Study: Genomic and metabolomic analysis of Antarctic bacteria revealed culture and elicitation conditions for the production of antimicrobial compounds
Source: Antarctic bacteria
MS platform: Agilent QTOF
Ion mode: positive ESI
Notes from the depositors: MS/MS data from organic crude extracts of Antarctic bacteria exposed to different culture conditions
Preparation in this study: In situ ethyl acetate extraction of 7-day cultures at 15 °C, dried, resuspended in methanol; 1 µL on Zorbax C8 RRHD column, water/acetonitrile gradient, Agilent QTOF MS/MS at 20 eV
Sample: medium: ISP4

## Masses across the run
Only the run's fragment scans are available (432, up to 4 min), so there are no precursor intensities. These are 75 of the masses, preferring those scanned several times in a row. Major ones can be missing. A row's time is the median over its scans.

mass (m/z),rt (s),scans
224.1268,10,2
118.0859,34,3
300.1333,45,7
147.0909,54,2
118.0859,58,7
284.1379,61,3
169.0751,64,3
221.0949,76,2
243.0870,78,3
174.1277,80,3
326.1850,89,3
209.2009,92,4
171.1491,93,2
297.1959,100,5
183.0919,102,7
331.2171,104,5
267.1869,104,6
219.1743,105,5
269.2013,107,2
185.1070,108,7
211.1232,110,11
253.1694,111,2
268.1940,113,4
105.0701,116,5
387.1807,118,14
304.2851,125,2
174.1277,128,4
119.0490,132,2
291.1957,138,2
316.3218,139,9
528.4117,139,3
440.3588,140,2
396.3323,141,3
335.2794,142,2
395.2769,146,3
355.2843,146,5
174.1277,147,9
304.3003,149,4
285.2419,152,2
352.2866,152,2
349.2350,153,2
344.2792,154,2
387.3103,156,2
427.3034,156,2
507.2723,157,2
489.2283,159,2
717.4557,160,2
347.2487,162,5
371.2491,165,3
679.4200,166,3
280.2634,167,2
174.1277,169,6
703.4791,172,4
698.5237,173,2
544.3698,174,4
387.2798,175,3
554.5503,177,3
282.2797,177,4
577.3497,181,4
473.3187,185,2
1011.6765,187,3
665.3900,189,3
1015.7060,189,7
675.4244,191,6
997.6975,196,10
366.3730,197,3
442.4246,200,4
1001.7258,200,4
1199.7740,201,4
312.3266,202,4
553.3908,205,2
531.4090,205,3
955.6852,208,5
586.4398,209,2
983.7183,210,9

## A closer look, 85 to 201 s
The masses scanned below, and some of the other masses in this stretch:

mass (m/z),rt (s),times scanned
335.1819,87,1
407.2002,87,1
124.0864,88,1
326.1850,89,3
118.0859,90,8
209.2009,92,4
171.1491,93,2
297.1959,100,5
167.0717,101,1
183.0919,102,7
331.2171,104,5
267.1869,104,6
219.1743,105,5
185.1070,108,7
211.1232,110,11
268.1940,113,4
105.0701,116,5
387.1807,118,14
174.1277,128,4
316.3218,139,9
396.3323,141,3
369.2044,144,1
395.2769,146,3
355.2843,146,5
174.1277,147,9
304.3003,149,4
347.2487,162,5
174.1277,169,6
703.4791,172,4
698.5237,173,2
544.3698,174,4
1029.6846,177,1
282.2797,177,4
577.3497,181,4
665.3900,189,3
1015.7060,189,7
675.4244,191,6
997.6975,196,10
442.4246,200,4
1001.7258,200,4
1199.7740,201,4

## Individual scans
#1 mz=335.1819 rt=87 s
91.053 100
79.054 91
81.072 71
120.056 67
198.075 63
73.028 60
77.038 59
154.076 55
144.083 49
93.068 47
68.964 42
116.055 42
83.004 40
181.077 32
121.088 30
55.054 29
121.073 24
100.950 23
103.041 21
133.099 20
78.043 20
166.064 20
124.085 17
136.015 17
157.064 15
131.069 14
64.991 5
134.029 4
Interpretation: Low-mass fragments fit 79.054 C6H7+, 73.028 C3H5O2+, 55.054 C4H7+.

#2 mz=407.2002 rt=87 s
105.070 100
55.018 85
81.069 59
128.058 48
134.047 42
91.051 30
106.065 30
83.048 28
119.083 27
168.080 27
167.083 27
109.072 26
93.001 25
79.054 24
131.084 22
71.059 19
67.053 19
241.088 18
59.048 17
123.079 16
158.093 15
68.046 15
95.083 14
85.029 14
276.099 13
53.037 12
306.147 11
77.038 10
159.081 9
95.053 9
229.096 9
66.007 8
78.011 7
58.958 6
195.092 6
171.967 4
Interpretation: Low-mass fragments fit 105.070 C8H9+, 85.029 C4H5O2+, 79.054 C6H7+, 71.059 C3H7N2+, 59.048 C3H7O+, 55.018 C3H3O+.

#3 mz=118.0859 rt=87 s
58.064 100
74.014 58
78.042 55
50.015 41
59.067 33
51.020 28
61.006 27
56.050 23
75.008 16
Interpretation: Ion formula probably C5H12NO2+. Much of the strong signal is not assigned to this ion.

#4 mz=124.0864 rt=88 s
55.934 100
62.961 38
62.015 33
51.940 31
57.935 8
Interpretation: Ion formula probably C6H10N3+. Much of the strong signal is not assigned to this ion.

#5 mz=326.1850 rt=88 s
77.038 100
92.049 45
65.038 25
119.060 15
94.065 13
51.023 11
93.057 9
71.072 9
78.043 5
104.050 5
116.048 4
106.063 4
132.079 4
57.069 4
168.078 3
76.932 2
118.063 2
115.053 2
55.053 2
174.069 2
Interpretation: C19H24N3O2+; most likely C19H23N3O2 as [M+H]+. No structure assigned. Estimated probability 0.88.
Assigned peaks: 119.060: C7H7N2+; 116.048: C8H6N+; 104.050: C7H6N+; 94.065: C6H8N+; 92.049: C6H6N+; 77.038: C6H5+; 65.038: C5H5+; 51.023: C4H3+

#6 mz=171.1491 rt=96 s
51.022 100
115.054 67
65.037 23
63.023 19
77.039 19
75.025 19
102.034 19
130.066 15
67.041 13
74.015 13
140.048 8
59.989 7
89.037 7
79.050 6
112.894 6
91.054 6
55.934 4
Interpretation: C9H19N2O+; most likely C9H18N2O as [M+H]+. No structure assigned. A better scan would help confirm this. Estimated probability 0.86.
Assigned peaks: 91.054: C7H7+; 89.037: C7H5+; 77.039: C6H5+; 65.037: C5H5+; 63.023: C5H3+; 51.022: C4H3+

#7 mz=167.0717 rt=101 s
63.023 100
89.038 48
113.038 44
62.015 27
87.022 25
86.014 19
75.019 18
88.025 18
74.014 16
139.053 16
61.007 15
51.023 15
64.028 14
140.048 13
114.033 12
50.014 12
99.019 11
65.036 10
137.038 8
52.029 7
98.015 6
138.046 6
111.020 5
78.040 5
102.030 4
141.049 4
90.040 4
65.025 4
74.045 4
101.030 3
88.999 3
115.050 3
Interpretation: Low-mass fragments fit 63.023 C5H3+, 51.023 C4H3+.

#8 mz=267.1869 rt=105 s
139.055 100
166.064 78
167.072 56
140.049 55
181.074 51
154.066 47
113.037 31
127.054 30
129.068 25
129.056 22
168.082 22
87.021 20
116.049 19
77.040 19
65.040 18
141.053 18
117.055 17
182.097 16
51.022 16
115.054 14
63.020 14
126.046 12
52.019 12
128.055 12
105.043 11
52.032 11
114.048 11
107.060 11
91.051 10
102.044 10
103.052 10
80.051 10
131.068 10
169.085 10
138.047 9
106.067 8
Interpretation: Probably not a sample metabolite as such: calcium adduct ion, CaC14H29NO+. Estimated probability 0.55.

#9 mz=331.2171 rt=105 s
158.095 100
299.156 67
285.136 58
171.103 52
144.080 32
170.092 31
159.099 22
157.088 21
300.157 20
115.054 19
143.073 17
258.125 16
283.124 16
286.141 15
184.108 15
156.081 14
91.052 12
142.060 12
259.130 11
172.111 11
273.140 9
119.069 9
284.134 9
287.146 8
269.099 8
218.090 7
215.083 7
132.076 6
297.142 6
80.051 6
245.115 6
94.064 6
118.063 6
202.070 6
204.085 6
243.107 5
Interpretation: [M]+ of C23H27N2; best candidate, uncertain: CN1C(=CC2=[N+](C)c3ccccc3C2(C)C)C(C)(C)c2ccccc21. Estimated probability 0.59.
Possible structures for C23H27N2 [M]+ (probability): CN1C(=CC2=[N+](C)c3ccccc3C2(C)C)C(C)(C)c2ccccc21 0.59; other 0.41
Assigned peaks: 273.140: C19H17N2+; 258.125: C19H16N+; 215.083: C17H11+; 172.111: C12H14N+; 158.095: C11H12N+; 156.081: C11H10N+; 144.080: C10H10N+; 118.063: C8H8N+; 115.054: C9H7+; 94.064: C6H8N+; 91.052: C7H7+

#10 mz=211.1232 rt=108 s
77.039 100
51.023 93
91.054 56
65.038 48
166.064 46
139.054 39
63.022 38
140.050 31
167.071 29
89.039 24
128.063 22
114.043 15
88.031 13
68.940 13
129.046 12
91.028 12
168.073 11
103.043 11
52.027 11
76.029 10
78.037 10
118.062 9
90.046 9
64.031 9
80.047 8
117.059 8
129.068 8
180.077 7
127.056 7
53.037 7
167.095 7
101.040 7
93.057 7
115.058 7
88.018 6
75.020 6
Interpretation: C14H15N2+; most likely C14H14N2 as [M+H]+. No structure assigned. Estimated probability 0.87.
Possible structures for C14H14N2 [M+H]+ (probability): N,N-diphenylaziridin-1-amine, c1ccc(N(c2ccccc2)N2CC2)cc1 0.07; 2-ethenyl-1,1-diphenylhydrazine, C=CNN(c1ccccc1)c1ccccc1 0.05; other 0.88
Assigned peaks: 166.064: C12H8N+; 140.050: C10H6N+; 139.054: C11H7+; 101.040: C8H5+; 91.054: C7H7+; 91.028: C5H3N2+; 89.039: C7H5+; 77.039: C6H5+; 65.038: C5H5+; 63.022: C5H3+; 53.037: C4H5+; 51.023: C4H3+

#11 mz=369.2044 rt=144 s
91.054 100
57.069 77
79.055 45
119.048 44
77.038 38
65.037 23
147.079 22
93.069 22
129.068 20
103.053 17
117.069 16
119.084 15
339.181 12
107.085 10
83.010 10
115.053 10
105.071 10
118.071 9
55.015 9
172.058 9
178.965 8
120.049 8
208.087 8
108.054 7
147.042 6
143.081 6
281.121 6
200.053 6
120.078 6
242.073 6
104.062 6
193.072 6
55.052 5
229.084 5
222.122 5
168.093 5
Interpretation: Low-mass fragments fit 79.055 C6H7+, 77.038 C6H5+, 57.069 C4H9+, 55.052 C4H7+.

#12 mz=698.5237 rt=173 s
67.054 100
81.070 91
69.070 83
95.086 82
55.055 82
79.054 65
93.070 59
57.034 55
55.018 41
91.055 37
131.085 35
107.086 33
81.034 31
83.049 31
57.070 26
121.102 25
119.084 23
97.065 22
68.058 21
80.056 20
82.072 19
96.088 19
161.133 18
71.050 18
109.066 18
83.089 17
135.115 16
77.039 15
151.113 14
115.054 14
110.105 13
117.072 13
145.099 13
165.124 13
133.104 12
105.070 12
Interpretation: Formula candidates: C39H72NO9+, score 0.09. Low-mass fragments fit 161.133 C12H17+, 121.102 C9H13+, 107.086 C8H11+, 105.070 C8H9+, 95.086 C7H11+, 81.070 C6H9+, 79.054 C6H7+, 71.050 C4H7O+, 69.070 C5H9+, 57.070 C4H9+, 57.034 C3H5O+, 55.055 C4H7+, 55.018 C3H3O+.

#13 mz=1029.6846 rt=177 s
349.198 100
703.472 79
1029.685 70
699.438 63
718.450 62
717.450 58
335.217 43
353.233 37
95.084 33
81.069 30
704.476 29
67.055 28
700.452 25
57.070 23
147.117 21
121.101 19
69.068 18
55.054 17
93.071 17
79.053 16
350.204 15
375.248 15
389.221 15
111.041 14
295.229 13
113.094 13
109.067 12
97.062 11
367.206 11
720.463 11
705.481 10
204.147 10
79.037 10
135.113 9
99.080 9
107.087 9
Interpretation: Ion formula probably C57H98NaO14+. Another ion of the same compound would help confirm this. Estimated probability 0.54.
Assigned peaks: 1029.685: C57H98NaO14+ (precursor); 353.233: C20H33O5+; 335.217: C18H32NaO4+; 147.117: C11H15+; 121.101: C9H13+; 111.041: C4H8NaO2+; 99.080: C6H11O+; 97.062: C4H10NaO+; 93.071: C7H9+; 81.069: C6H9+; 79.053: C6H7+; 79.037: C2H7O3+; 67.055: C5H7+; 57.070: C4H9+; 55.054: C4H7+

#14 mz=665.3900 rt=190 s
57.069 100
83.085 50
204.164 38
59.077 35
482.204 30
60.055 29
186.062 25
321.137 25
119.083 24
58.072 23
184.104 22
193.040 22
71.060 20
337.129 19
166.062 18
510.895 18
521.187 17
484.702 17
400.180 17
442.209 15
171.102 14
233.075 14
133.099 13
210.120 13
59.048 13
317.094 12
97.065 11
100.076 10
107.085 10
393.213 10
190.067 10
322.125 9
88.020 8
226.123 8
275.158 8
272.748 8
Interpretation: Low-mass fragments fit 107.085 C8H11+, 83.085 C6H11+, 71.060 C3H7N2+, 59.048 C3H7O+, 57.069 C4H9+.

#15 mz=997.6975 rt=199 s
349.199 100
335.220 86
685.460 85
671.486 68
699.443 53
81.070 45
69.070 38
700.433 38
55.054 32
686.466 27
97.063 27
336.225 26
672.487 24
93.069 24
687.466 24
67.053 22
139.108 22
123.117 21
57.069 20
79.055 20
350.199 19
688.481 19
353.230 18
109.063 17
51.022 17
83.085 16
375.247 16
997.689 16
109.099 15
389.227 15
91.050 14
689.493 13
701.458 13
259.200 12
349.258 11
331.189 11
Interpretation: Ion formula probably C57H98NaO12+. A better scan would help confirm this. Estimated probability 0.71.
Assigned peaks: 997.689: C57H98NaO12+ (precursor); 375.247: C21H36NaO4+; 349.258: C18H37O6+; 139.108: C7H16NaO+; 123.117: C9H15+; 93.069: C7H9+; 83.085: C6H11+; 81.070: C6H9+; 79.055: C6H7+; 69.070: C5H9+; 57.069: C4H9+; 55.054: C4H7+

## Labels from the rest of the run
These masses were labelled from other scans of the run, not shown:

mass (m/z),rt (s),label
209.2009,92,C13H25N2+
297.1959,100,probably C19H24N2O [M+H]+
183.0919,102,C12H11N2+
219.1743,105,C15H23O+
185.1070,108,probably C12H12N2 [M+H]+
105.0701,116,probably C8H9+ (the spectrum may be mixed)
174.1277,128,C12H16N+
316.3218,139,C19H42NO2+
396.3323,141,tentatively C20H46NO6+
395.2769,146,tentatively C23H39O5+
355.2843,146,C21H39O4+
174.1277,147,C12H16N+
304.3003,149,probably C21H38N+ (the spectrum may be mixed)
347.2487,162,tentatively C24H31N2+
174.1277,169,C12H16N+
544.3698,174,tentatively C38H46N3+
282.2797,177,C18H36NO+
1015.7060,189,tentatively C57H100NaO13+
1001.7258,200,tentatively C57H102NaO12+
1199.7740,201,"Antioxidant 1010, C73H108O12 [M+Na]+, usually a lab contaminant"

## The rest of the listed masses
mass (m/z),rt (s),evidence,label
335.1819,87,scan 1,unlabelled
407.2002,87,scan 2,unlabelled
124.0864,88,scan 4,tentatively C6H10N3+ (the spectrum may be mixed)
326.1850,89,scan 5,probably C19H23N3O2 [M+H]+
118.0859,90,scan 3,tentatively C5H12NO2+ (the spectrum may be mixed)
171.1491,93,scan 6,probably C9H18N2O [M+H]+
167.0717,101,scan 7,unlabelled
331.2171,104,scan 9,"tentatively CN1C(=CC2=[N+](C)c3ccccc3C2(C)C)C(C)(C)c2ccccc21, C23H27N2 [M]+, usually a lab contaminant"
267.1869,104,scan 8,probably a calcium adduct ion
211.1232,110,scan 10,probably C14H14N2 [M+H]+
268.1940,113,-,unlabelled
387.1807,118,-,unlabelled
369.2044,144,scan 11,unlabelled
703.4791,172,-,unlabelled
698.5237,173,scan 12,unlabelled
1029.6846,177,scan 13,tentatively C57H98NaO14+
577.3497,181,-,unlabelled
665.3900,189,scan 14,unlabelled
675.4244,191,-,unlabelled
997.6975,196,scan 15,tentatively C57H98NaO12+
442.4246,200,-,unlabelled